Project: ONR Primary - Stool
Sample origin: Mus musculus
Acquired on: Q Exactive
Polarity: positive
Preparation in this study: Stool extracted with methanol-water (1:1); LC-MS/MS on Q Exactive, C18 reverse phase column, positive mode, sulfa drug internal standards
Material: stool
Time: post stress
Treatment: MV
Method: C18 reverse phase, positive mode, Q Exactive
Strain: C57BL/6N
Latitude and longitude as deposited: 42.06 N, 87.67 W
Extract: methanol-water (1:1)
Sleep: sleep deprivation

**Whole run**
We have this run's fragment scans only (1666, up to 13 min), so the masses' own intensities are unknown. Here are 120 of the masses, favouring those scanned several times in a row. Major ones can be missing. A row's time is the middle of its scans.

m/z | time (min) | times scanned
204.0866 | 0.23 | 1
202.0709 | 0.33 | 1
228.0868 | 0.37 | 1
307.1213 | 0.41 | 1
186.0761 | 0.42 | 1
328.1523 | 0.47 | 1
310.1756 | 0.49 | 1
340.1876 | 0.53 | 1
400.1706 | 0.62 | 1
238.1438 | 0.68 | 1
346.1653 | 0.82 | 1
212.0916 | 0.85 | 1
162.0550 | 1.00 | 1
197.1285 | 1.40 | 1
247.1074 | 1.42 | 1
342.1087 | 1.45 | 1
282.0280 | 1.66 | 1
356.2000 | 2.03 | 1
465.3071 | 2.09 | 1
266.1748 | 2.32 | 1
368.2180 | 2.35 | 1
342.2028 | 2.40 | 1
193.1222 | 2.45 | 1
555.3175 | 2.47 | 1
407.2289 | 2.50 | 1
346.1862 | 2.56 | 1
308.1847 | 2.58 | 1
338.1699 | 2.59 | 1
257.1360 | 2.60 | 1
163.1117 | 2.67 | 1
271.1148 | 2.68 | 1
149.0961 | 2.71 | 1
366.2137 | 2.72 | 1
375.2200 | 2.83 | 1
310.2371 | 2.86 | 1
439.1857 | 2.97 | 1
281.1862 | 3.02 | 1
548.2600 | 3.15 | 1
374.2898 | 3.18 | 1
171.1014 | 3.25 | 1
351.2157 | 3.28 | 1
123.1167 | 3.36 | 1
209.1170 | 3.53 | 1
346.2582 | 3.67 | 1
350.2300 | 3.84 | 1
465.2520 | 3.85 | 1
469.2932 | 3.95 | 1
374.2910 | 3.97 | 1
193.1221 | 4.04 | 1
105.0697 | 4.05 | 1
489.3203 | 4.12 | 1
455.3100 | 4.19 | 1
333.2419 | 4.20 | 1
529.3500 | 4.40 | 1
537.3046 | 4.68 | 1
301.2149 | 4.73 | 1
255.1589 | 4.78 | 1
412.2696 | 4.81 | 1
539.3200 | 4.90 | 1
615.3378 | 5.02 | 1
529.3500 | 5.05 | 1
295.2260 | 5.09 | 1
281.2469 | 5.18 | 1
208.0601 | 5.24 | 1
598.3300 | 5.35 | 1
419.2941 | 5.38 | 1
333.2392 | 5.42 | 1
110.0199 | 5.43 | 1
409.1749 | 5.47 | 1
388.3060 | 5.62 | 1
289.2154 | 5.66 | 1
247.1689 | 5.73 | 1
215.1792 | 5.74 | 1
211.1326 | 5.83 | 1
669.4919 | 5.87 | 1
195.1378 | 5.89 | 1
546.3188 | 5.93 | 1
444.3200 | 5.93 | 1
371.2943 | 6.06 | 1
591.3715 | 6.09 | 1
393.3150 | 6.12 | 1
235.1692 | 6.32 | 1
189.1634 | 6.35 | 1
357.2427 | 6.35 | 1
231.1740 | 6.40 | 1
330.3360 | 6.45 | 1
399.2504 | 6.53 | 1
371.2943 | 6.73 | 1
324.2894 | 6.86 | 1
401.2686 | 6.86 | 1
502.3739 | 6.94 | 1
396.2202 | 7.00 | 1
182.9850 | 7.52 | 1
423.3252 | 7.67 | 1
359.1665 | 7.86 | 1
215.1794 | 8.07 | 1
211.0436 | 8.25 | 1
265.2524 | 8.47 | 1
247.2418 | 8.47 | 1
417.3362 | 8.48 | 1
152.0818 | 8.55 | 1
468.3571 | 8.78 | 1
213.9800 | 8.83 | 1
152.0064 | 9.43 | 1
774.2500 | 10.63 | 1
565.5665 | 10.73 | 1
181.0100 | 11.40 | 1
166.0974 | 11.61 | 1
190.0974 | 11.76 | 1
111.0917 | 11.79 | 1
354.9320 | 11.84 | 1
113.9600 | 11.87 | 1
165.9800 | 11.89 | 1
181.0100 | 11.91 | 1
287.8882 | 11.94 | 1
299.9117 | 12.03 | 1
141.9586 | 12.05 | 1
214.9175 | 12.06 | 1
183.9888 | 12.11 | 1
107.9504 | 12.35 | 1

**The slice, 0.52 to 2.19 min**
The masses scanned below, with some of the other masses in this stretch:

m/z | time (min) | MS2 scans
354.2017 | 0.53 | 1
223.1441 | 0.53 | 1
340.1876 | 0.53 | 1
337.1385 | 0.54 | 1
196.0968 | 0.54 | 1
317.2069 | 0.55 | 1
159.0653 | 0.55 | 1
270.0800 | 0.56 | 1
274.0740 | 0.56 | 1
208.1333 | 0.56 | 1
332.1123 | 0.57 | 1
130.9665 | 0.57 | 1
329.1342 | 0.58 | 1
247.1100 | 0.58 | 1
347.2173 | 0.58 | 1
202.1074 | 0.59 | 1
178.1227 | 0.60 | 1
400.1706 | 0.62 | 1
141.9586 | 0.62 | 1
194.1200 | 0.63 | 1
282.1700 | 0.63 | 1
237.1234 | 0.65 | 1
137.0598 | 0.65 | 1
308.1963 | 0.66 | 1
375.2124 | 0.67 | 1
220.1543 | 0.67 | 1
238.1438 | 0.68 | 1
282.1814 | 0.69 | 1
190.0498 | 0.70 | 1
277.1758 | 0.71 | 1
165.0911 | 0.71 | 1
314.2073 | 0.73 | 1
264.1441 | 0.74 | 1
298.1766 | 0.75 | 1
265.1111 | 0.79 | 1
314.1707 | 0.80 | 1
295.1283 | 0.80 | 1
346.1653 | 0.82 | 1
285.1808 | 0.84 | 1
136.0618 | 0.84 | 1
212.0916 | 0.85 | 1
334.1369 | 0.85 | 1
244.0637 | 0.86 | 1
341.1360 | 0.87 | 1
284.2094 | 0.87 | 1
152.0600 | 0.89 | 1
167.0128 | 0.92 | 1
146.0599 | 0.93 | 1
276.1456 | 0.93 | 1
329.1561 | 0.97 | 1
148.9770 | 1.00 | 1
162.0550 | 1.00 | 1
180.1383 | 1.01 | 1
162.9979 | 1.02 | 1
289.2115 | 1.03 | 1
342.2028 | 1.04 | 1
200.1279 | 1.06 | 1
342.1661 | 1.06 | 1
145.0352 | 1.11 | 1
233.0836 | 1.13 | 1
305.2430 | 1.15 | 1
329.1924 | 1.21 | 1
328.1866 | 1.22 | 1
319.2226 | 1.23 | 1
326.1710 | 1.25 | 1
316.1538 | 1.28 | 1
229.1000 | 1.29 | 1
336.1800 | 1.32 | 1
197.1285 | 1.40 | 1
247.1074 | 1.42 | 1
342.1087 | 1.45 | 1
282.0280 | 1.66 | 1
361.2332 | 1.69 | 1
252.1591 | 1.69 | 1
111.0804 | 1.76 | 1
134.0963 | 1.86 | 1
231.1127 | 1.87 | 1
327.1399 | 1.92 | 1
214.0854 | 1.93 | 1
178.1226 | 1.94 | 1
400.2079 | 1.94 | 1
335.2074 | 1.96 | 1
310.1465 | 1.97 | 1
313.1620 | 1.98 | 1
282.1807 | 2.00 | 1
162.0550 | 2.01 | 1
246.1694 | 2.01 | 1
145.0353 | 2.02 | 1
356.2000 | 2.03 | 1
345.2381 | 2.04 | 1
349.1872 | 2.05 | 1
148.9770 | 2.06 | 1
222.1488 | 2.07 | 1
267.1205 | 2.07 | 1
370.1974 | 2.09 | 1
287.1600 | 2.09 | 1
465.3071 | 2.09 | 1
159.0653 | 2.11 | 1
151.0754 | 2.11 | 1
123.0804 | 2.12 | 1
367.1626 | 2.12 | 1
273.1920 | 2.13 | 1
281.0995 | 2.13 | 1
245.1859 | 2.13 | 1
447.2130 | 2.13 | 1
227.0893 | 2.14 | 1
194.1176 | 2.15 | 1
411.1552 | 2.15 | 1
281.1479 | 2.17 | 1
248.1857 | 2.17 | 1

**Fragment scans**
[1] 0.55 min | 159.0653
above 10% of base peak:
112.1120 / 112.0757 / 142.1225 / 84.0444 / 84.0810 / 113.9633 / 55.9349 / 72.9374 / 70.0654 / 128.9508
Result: Fragments with one fitting formula: 84.0444 C4H6NO+. Often a marker: 84.0444 (glutamate or glutamine fragment); isomers are possible.

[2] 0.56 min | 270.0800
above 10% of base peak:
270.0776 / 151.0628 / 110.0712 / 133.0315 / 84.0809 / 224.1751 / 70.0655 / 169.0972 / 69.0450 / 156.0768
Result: Fragments with one fitting formula: 84.0809 C5H10N+, 70.0655 C4H8N+, 69.0450 C3H5N2+. Often a marker: 84.0809 (lysine or pipecolate immonium), 70.0655 (proline immonium); isomers are possible.

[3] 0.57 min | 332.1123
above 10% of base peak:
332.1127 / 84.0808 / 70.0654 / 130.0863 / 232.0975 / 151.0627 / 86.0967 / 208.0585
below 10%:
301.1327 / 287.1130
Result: Tentative composition C17H18NO6+. (p = 0.53).
Fragment ions: 70.0654: C4H8N+; 84.0808: C5H10N+; 86.0967: C5H12N+; 130.0863: C6H12NO2+; 151.0627: C8H9NO2+•; 232.0975: C13H14NO3+; 332.1127: precursor

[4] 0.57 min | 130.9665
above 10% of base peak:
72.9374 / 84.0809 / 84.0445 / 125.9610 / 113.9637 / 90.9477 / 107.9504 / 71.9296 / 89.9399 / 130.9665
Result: Likely inorganic or metal-containing ion. (p = 0.80)

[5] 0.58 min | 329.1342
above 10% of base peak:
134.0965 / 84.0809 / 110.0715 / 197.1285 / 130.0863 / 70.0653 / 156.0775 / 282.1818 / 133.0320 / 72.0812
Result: Tentative composition C14H21N2O7+. This ion alone may not settle the call. (p = 0.62).
Fragment ions: 70.0653: C4H8N+; 72.0812: C4H10N+; 84.0809: C5H10N+; 130.0863: C6H12NO2+; 134.0965: C9H12N+; 197.1285: C10H17N2O2+

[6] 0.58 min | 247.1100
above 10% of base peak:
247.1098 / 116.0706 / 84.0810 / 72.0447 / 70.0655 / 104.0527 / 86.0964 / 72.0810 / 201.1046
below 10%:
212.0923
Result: Tentatively Methionylproline, CSCCC(N)C(=O)N1CCCC1C(=O)O or a related isomer (C10H18N2O3S, [M+H]+). This scan alone may not settle the call. (p = 0.66).
Fragment ions: 70.0655: C4H8N+; 72.0447: C3H6NO+; 72.0810: C4H10N+; 84.0810: C5H10N+; 86.0964: C5H12N+; 104.0527: C4H10NS+; 116.0706: C5H10NO2+; 201.1046: C9H17N2OS+ loss of CH2O2; 247.1098: precursor

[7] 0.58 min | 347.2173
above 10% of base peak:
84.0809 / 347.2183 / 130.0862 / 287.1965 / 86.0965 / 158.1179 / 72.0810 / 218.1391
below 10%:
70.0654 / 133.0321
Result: Likely formula C16H30N2O6 ([M+H]+, ion C16H31N2O6+). (p = 0.72).
Fragment ions: 70.0654: C4H8N+; 72.0810: C4H10N+; 84.0809: C5H10N+; 86.0965: C5H12N+; 130.0862: C6H12NO2+; 158.1179: C8H16NO2+; 218.1391: C10H20NO4+; 287.1965: C14H27N2O4+ loss of C2H4O2; 347.2183: precursor

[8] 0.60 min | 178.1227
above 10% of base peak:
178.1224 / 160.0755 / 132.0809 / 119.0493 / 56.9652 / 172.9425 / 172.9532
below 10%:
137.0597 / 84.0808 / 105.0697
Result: Tentative composition C11H16NO+. This scan alone may not settle the call.

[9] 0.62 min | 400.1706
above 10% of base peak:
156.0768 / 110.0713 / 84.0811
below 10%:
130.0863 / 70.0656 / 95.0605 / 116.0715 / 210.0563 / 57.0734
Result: Tentative formulas, best first: C17H26N3O8+ 0.69. If right, neutral C17H25N3O8, [M+H]+. Under C17H26N3O8+: fragment formulas: 156.0768 C6H10N3O2+, 130.0863 C6H12NO2+, 116.0715 C5H10NO2+, 110.0713 C5H8N3+, 95.0605 C5H7N2+, 84.0811 C5H10N+, 70.0656 C4H8N+.

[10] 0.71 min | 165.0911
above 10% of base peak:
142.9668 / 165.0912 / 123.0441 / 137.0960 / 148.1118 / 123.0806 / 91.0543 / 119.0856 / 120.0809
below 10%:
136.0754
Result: Losses from the precursor: CO to 137.0960, C2H2O to 123.0806, C3H6 to 123.0441, CH2O2 to 119.0856. Fragments with one fitting formula: 137.0960 C9H13O+, 123.0806 C8H11O+, 123.0441 C7H7O2+, 120.0809 C8H10N+, 119.0856 C9H11+, 91.0543 C7H7+. Often a marker: 120.0809 (phenylalanine immonium), 91.0543 (benzyl or tropylium); isomers are possible.

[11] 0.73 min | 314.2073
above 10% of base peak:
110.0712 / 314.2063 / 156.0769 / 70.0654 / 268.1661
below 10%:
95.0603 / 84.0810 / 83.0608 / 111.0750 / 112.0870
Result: Likely formula C15H27N3O4 ([M+H]+, ion C15H28N3O4+). This scan alone may not settle the call. (p = 0.74).
Fragment ions: 70.0654: C4H8N+; 84.0810: C5H10N+; 95.0603: C5H7N2+; 110.0712: C5H8N3+; 156.0769: C6H10N3O2+; 268.1661: C13H22N3O3+ loss of C2H6O; 314.2063: precursor

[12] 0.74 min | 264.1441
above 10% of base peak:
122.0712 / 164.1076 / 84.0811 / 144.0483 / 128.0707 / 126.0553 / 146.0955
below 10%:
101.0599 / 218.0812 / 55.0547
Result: Losses from the precursor: C6H12O6 to 84.0811. Fragments with one fitting formula: 164.1076 C10H14NO+, 128.0707 C6H10NO2+, 122.0712 C6H8N3+, 101.0599 C5H9O2+, 84.0811 C5H10N+, 55.0547 C4H7+. Often a marker: 84.0811 (lysine or pipecolate immonium); isomers are possible.

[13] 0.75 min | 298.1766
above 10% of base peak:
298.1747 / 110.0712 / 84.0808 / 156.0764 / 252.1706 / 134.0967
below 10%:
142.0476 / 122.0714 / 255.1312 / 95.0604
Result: Tentative composition C14H24N3O4+. (p = 0.68). Likely class: Carboxylic acids and derivatives. This scan alone may not settle the call.
Fragment ions: 84.0808: C5H10N+; 95.0604: C5H7N2+; 110.0712: C5H8N3+; 122.0714: C6H8N3+; 134.0967: C9H12N+; 156.0764: C6H10N3O2+; 252.1706: C13H22N3O2+ loss of CH2O2; 298.1747: precursor

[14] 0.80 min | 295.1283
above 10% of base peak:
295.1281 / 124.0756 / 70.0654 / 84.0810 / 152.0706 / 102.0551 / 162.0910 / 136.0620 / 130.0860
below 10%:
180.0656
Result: Likely formula C14H18N2O5 ([M+H]+, ion C14H19N2O5+). (p = 0.71).
Fragment ions: 70.0654: C4H8N+; 84.0810: C5H10N+; 102.0551: C4H8NO2+; 124.0756: C7H10NO+; 130.0860: C6H12NO2+; 152.0706: C8H10NO2+; 162.0910: C10H12NO+; 180.0656: C9H10NO3+; 295.1281: precursor

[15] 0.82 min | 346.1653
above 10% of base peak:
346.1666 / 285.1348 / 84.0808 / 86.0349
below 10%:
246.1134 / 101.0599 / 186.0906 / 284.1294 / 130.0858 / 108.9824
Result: Tentatively COc1cccc(OC)c1OCCNCC1COc2ccccc2O1 (C19H23NO5, [M+H]+). This scan alone may not settle the call. (p = 0.53).
Chance of each structure for C19H23NO5 [M+H]+: COc1cccc(OC)c1OCCNCC1COc2ccccc2O1: 0.53; not listed: 0.47
Fragment ions: 84.0808: C5H10N+; 101.0599: C5H9O2+; 130.0858: C6H12NO2+; 186.0906: C12H12NO+; 246.1134: C14H16NO3+; 285.1348: C17H19NO3+•; 346.1666: precursor

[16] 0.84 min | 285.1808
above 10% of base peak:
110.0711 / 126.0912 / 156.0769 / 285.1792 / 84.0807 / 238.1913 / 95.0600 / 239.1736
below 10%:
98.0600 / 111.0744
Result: Tentative composition C14H25N2O4+.

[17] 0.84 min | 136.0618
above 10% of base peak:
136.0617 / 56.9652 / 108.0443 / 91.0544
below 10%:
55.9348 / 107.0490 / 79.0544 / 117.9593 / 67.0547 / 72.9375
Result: Tentative composition C5H6N5+. This scan alone may not settle the call.

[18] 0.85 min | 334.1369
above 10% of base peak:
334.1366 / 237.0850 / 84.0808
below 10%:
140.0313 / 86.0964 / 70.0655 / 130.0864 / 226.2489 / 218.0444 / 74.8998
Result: Likely formula C14H21N3O5 ([M+Na]+, ion C14H21N3NaO5+). (p = 0.84).
Chance of each structure for C14H21N3O5 [M+Na]+: CC(=O)NCC(=O)N1CCCC1C(=O)N1CCCC1C(=O)O (in silico): 0.16; CC(=O)N1CCCC1C(=O)NCC(=O)N1CCCC1C(=O)O: 0.05; CC(NC=O)C(=O)N1CCCC1C(=O)N1CCCC1C(=O)O (in silico): 0.04; not listed: 0.75
Fragment ions: 70.0655: C4H8N+; 84.0808: C5H10N+; 86.0964: C5H12N+; 130.0864: C6H12NO2+; 140.0313: C4H7NNaO3+; 218.0444: C11H8NO4+; 237.0850: C9H14N2NaO4+ loss of C5H7NO; 334.1366: precursor

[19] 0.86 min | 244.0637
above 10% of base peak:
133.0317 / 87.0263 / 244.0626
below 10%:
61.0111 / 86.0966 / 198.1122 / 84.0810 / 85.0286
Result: Tentative composition C10H14NO4S+. This scan alone may not settle the call. (p = 0.85).
Fragment ions: 61.0111: C2H5S+; 87.0263: C4H7S+; 133.0317: C5H9O2S+; 244.0626: precursor

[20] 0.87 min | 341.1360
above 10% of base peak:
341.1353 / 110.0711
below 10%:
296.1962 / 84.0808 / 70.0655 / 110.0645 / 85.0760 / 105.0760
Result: Fragments with one fitting formula: 110.0711 C5H8N3+, 85.0760 C4H9N2+, 84.0808 C5H10N+, 70.0655 C4H8N+. Often a marker: 110.0711 (histidine immonium), 84.0808 (lysine or pipecolate immonium), 70.0655 (proline immonium); isomers are possible.

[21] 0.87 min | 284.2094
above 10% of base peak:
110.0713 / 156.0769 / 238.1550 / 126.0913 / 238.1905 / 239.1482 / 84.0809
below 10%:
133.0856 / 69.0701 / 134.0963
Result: Fragments with one fitting formula: 156.0769 C6H10N3O2+, 134.0963 C9H12N+, 110.0713 C5H8N3+, 84.0809 C5H10N+, 69.0701 C5H9+. Often a marker: 110.0713 (histidine immonium), 84.0809 (lysine or pipecolate immonium); isomers are possible.

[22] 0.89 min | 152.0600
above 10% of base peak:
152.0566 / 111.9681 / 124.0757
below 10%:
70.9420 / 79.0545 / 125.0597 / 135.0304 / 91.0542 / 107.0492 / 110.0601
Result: Fragments with one fitting formula: 110.0601 C6H8NO+, 107.0492 C7H7O+, 91.0542 C7H7+, 79.0545 C6H7+. Often a marker: 91.0542 (benzyl or tropylium); isomers are possible.

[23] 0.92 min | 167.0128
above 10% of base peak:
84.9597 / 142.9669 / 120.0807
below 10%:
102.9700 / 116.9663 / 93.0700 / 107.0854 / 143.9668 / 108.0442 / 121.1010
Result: Likely inorganic or metal-containing ion. This scan alone may not settle the call. (p = 0.78)

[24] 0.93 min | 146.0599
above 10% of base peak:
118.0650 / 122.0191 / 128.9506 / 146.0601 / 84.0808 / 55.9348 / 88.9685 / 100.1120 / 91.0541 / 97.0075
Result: Ion formula C9H8NO+; adduct and structure open. This scan alone may not settle the call. Some main peaks are unassigned, so the spectrum may be mixed.

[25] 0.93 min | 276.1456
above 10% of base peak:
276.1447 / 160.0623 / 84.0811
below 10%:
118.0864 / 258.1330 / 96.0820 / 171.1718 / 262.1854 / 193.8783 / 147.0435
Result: Losses from the precursor: C6H12O6 to 96.0820. Fragments with one fitting formula: 118.0864 C5H12NO2+, 84.0811 C5H10N+. Often a marker: 84.0811 (lysine or pipecolate immonium); isomers are possible.

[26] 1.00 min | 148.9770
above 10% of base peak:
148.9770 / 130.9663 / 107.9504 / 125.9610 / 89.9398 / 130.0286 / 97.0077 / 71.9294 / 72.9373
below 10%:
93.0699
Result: Probably not a sample metabolite as such: iron adduct ion, FeC2H7NO3+. (p = 0.97)

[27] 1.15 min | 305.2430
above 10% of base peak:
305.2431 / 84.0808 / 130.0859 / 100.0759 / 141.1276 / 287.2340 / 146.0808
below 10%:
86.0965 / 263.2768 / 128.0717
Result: Likely formula C15H32N2O4 ([M+H]+, ion C15H33N2O4+). (p = 0.89).
Fragment ions: 84.0808: C5H10N+; 86.0965: C5H12N+; 100.0759: C5H10NO+; 130.0859: C6H12NO2+; 141.1276: C9H17O+; 146.0808: C6H12NO3+; 287.2340: C15H31N2O3+ loss of H2O; 305.2431: precursor

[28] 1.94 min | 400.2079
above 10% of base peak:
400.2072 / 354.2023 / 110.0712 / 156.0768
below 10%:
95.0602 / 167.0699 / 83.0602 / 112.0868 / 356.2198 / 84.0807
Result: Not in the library, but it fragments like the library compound (O=C(O)C(Cc1cnc[nH]1)NC1CCCCC1) offset by +162.0528 = +C6H10O5. So [M+H]+ of C18H29N3O7. Treat the relationship as a lead only.
Fragment ions: 83.0602: C4H7N2+; 95.0602: C5H7N2+; 110.0712: C5H8N3+; 112.0868: C5H10N3+; 156.0768: C6H10N3O2+; 354.2023: C17H28N3O5+ loss of CH2O2; 400.2072: precursor

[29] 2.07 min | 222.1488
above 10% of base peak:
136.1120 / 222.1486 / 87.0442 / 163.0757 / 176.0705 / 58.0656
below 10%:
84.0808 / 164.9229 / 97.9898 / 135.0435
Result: Ion formula C13H20NO2+; adduct and structure open. (p = 0.99).
Fragment ions: 58.0656: C3H8N+; 84.0808: C5H10N+; 87.0442: C4H7O2+; 135.0435: C8H7O2+ loss of C5H13N; 136.1120: C9H14N+ loss of C4H6O2; 163.0757: C10H11O2+ loss of C3H9N; 222.1486: precursor

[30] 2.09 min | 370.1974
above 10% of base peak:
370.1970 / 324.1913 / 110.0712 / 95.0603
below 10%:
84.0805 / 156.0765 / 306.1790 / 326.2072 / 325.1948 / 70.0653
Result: Level 3: related to the [M+H]+ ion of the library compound, O=C(O)C(Cc1cnc[nH]1)NC1CCCC1, with +C6H10O4 (+146.0579 Da). Ion C17H28N3O6+, neutral C17H27N3O6. The scaffold is a hypothesis.
Fragment ions: 95.0603: C5H7N2+; 110.0712: C5H8N3+; 156.0765: C6H10N3O2+; 324.1913: C16H26N3O4+ loss of CH2O2; 326.2072: C16H28N3O4+ loss of CO2; 370.1970: precursor

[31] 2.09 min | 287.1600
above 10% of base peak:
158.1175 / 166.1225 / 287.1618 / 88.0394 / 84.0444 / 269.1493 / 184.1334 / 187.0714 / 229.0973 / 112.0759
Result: Ion formula C13H23N2O5+; adduct and structure open. (p = 0.96).
Fragment ions: 84.0444: C4H6NO+; 88.0394: C3H6NO2+; 112.0759: C6H10NO+; 158.1175: C8H16NO2+; 166.1225: C10H16NO+; 184.1334: C10H18NO2+; 187.0714: C7H11N2O4+; 269.1493: C13H21N2O4+ loss of H2O; 287.1618: precursor

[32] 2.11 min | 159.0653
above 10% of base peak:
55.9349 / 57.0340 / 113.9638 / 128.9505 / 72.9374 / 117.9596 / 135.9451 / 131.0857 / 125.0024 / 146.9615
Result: Fragments with one fitting formula: 57.0340 C3H5O+.

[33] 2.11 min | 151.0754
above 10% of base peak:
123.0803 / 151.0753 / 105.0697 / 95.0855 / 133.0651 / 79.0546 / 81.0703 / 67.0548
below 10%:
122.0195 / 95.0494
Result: Ion formula C9H11O2+; adduct and structure open. (p = 1.00).
Chance of each structure for C9H12O3 [M+H-H2O]+: 4-(cyclopenten-1-yl)-4-oxobutanoic acid, O=C(O)CCC(=O)C1=CCCC1: 0.12; 3-(4-oxocyclohex-2-en-1-yl)propanoic acid, O=C(O)CCC1C=CC(=O)CC1: 0.08; not listed: 0.80
Fragment ions: 67.0548: C5H7+ loss of C4H4O2; 79.0546: C6H7+ loss of C3H4O2; 81.0703: C6H9+ loss of C3H2O2; 95.0494: C6H7O+ loss of C3H4O; 95.0855: C7H11+ loss of C2O2; 105.0697: C8H9+ loss of CH2O2; 123.0803: C8H11O+ loss of CO; 133.0651: C9H9O+ loss of H2O; 151.0753: precursor

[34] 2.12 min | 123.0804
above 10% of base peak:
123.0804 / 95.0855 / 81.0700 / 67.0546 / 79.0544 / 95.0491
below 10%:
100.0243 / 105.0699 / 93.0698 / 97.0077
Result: Ion formula C8H11O+; adduct and structure open. (p = 1.00).
Fragment ions: 67.0546: C5H7+ loss of C3H4O; 79.0544: C6H7+ loss of C2H4O; 81.0700: C6H9+ loss of C2H2O; 93.0698: C7H9+ loss of CH2O; 95.0491: C6H7O+ loss of C2H4; 95.0855: C7H11+ loss of CO; 105.0699: C8H9+ loss of H2O; 123.0804: precursor

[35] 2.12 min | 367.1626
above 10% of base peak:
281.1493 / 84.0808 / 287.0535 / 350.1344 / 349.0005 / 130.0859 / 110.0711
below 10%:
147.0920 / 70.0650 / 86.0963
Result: Tentative composition C16H23N4O6+. This scan alone may not settle the call. (p = 0.57).
Fragment ions: 70.0650: C4H8N+; 84.0808: C5H10N+; 86.0963: C5H12N+; 110.0711: C5H8N3+; 130.0859: C6H12NO2+; 147.0920: C9H11N2+; 281.1493: C14H21N2O4+ loss of C2H2N2O2; 350.1344: C16H20N3O6+ loss of NH3

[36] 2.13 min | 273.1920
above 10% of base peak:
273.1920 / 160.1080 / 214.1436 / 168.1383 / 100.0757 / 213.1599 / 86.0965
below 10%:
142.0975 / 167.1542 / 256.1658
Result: Likely formula C12H24N4O3 ([M+H]+, ion C12H25N4O3+). (p = 0.98).
Chance of each structure for C12H24N4O3 [M+H]+: CCC(C)C(NC(=O)CCCCNC(=N)N)C(=O)O (in silico): 0.18; CC(C)CC(NC(=O)CCCCNC(=N)N)C(=O)O (in silico): 0.04; not listed: 0.78
Fragment ions: 86.0965: C5H12N+; 100.0757: C5H10NO+; 142.0975: C6H12N3O+; 160.1080: C6H14N3O2+; 167.1542: C10H19N2+; 168.1383: C10H18NO+; 213.1599: C11H21N2O2+ loss of CH4N2O; 214.1436: C11H20NO3+ loss of CH5N3; 256.1658: C12H22N3O3+ loss of NH3; 273.1920: precursor

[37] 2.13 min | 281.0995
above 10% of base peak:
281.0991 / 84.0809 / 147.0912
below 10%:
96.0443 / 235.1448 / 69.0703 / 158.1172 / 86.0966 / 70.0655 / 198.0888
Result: Likely formula C10H12N6O4 ([M+H]+, ion C10H13N6O4+). This scan alone may not settle the call. (p = 0.73).
Chance of each structure for C10H12N6O4 [M+H]+: 3-hydroxy-2-(7H-purin-6-ylcarbamoylamino)butanoic acid, CC(O)C(NC(=O)Nc1ncnc2nc[nH]c12)C(=O)O: 0.46; not listed: 0.54
Fragment ions: 69.0703: C5H9+; 70.0655: C4H8N+; 84.0809: C5H10N+; 96.0443: C5H6NO+; 281.0991: precursor

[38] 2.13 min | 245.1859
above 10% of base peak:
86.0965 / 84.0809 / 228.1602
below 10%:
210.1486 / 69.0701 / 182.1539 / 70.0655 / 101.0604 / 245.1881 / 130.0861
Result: Likely formula C12H24N2O3 ([M+H]+, ion C12H25N2O3+). (p = 0.96). Likely class: Carboxylic acids and derivatives.
Fragment ions: 69.0701: C5H9+; 84.0809: C5H10N+; 86.0965: C5H12N+; 182.1539: C11H20NO+ loss of CH5NO2; 210.1486: C12H20NO2+ loss of H2O + NH3; 228.1602: C12H22NO3+ loss of NH3; 245.1881: precursor

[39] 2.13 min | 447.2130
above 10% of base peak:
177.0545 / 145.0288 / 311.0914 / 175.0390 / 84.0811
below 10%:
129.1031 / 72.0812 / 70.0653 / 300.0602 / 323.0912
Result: Fragments with one fitting formula: 84.0811 C5H10N+, 72.0812 C4H10N+, 70.0653 C4H8N+.

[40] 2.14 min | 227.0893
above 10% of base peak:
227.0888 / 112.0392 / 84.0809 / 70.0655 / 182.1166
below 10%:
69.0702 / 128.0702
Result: Fragments with one fitting formula: 84.0809 C5H10N+, 70.0655 C4H8N+, 69.0702 C5H9+. Often a marker: 84.0809 (lysine or pipecolate immonium), 70.0655 (proline immonium); isomers are possible.

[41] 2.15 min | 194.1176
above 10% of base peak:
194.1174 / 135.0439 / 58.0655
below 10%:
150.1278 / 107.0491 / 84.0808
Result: Tentatively (4-carboxyphenyl)methyl-trimethylazanium, C[N+](C)(C)Cc1ccc(C(=O)O)cc1 or a related isomer (C11H16NO2, [M]+). (p = 0.52).
Chance of each structure for C11H16NO2 [M]+: (4-carboxyphenyl)methyl-trimethylazanium, C[N+](C)(C)Cc1ccc(C(=O)O)cc1: 0.49; (3-carboxyphenyl)methyl-trimethylazanium, C[N+](C)(C)Cc1cccc(C(=O)O)c1: 0.06; not listed: 0.45
Fragment ions: 58.0655: C3H8N+; 107.0491: C7H7O+ loss of C4H9NO; 135.0439: C8H7O2+ loss of C3H9N; 150.1278: C10H16N+ loss of CO2; 194.1174: precursor

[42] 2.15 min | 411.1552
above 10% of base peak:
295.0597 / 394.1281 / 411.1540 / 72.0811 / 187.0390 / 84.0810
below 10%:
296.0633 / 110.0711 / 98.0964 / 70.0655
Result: Tentative formulas, best first: C22H23N2O6+ 0.75. Under C22H23N2O6+: fragments: 394.1281 C22H20NO6+, 295.0597 C17H11O5+, 187.0390 C11H7O3+, 98.0964 C6H12N+, 84.0810 C5H10N+, 72.0811 C4H10N+, 70.0655 C4H8N+. Losses from the precursor: NH3 to 394.1281.

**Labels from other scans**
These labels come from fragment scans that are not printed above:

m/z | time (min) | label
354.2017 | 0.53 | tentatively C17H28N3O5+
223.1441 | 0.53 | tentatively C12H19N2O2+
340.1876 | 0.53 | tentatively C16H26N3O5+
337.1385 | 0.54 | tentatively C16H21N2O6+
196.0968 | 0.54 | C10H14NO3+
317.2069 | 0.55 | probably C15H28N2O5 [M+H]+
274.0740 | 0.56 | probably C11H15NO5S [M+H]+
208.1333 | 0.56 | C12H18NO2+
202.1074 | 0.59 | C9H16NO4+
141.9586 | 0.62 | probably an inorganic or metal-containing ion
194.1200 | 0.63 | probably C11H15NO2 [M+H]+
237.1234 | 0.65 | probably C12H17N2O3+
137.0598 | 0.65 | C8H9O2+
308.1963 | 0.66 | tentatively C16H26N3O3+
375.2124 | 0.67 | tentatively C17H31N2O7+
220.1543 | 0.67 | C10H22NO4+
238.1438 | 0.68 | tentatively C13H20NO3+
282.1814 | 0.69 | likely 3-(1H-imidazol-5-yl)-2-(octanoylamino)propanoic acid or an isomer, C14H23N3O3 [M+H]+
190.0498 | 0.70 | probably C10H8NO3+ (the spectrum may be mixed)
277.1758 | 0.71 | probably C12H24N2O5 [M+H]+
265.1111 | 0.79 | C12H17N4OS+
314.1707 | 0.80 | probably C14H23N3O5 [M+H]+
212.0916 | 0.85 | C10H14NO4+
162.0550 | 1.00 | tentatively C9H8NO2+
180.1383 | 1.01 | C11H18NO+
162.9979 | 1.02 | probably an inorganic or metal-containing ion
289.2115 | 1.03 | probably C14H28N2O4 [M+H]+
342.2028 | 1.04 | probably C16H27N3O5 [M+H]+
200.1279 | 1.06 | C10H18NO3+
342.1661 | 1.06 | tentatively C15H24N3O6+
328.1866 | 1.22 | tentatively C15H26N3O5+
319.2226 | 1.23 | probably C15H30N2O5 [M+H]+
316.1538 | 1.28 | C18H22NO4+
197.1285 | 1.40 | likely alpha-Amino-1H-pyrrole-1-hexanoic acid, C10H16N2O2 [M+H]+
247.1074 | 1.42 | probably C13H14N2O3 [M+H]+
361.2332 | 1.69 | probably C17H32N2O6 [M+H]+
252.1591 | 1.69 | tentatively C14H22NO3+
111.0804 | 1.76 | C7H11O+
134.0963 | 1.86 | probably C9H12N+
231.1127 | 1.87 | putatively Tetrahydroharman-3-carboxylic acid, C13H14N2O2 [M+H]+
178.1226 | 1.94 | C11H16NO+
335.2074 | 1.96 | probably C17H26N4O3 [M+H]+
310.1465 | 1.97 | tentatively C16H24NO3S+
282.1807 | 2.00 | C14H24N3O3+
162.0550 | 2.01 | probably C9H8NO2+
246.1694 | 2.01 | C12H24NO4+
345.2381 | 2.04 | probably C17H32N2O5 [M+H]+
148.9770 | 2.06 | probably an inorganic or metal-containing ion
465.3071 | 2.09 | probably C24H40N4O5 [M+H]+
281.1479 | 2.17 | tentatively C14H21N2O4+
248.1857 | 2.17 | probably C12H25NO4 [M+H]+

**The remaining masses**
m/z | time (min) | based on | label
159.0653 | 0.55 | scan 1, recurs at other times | no label (perhaps background, or a peak's tail)
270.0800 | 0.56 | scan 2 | no label
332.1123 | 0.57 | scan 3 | tentatively C17H18NO6+
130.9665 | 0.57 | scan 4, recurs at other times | probably an inorganic or metal-containing ion (perhaps background, or a peak's tail)
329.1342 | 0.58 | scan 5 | tentatively C14H21N2O7+
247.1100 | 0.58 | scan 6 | tentatively Methionylproline or an isomer, C10H18N2O3S [M+H]+
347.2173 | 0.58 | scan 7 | probably C16H30N2O6 [M+H]+
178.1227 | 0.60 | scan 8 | tentatively C11H16NO+
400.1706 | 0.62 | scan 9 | no label
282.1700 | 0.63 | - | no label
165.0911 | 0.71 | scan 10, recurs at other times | no label (perhaps background, or a peak's tail)
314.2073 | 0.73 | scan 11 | probably C15H27N3O4 [M+H]+
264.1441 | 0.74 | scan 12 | no label
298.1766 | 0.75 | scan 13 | tentatively C14H24N3O4+
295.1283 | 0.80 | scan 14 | probably C14H18N2O5 [M+H]+
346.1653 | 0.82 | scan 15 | tentatively COc1cccc(OC)c1OCCNCC1COc2ccccc2O1, C19H23NO5 [M+H]+
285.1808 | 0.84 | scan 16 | tentatively C14H25N2O4+
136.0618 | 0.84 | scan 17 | tentatively C5H6N5+
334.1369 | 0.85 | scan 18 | probably C14H21N3O5 [M+Na]+
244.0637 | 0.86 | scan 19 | tentatively C10H14NO4S+
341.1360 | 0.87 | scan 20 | no label
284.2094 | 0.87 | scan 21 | no label
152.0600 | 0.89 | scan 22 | no label
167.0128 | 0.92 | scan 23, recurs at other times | probably an inorganic or metal-containing ion (perhaps background, or a peak's tail)
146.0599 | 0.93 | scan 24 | probably C9H8NO+ (the spectrum may be mixed)
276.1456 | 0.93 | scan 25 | no label
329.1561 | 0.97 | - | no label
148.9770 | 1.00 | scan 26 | probably an iron adduct ion
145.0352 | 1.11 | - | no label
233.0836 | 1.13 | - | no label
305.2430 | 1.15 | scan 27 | probably C15H32N2O4 [M+H]+
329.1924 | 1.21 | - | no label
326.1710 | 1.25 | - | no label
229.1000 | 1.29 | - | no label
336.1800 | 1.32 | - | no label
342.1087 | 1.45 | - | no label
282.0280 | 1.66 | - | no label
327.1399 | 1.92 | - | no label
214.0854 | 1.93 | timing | probably [M+H-NH3]+ of the molecule that gives 231.1127 (putatively Tetrahydroharman-3-carboxylic acid)
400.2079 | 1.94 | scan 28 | probably C18H29N3O7 [M+H]+
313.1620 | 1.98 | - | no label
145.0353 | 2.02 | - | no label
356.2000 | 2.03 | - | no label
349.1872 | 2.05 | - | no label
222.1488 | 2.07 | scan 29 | C13H20NO2+
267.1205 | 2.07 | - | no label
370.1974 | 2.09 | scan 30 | probably C17H27N3O6 [M+H]+
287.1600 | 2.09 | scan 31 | C13H23N2O5+
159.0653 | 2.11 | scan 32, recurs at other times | no label (perhaps background, or a peak's tail)
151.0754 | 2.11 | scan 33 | C9H11O2+
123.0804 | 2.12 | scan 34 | C8H11O+
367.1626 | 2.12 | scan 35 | tentatively C16H23N4O6+
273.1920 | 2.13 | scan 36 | probably C12H24N4O3 [M+H]+
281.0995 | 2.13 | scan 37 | probably C10H12N6O4 [M+H]+
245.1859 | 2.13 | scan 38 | probably C12H24N2O3 [M+H]+
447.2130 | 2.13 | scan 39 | no label
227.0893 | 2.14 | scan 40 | no label
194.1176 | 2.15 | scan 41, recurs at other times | tentatively (4-carboxyphenyl)methyl-trimethylazanium or an isomer, C11H16NO2 [M]+, usually a lab contaminant (perhaps background, or a peak's tail)
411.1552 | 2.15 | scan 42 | no label

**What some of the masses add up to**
- At 1.87 min, 2 masses probably come from one molecule, putatively Tetrahydroharman-3-carboxylic acid (C13H14N2O2): 231.1127 [M+H]+ and 214.0854 [M+H-NH3]+.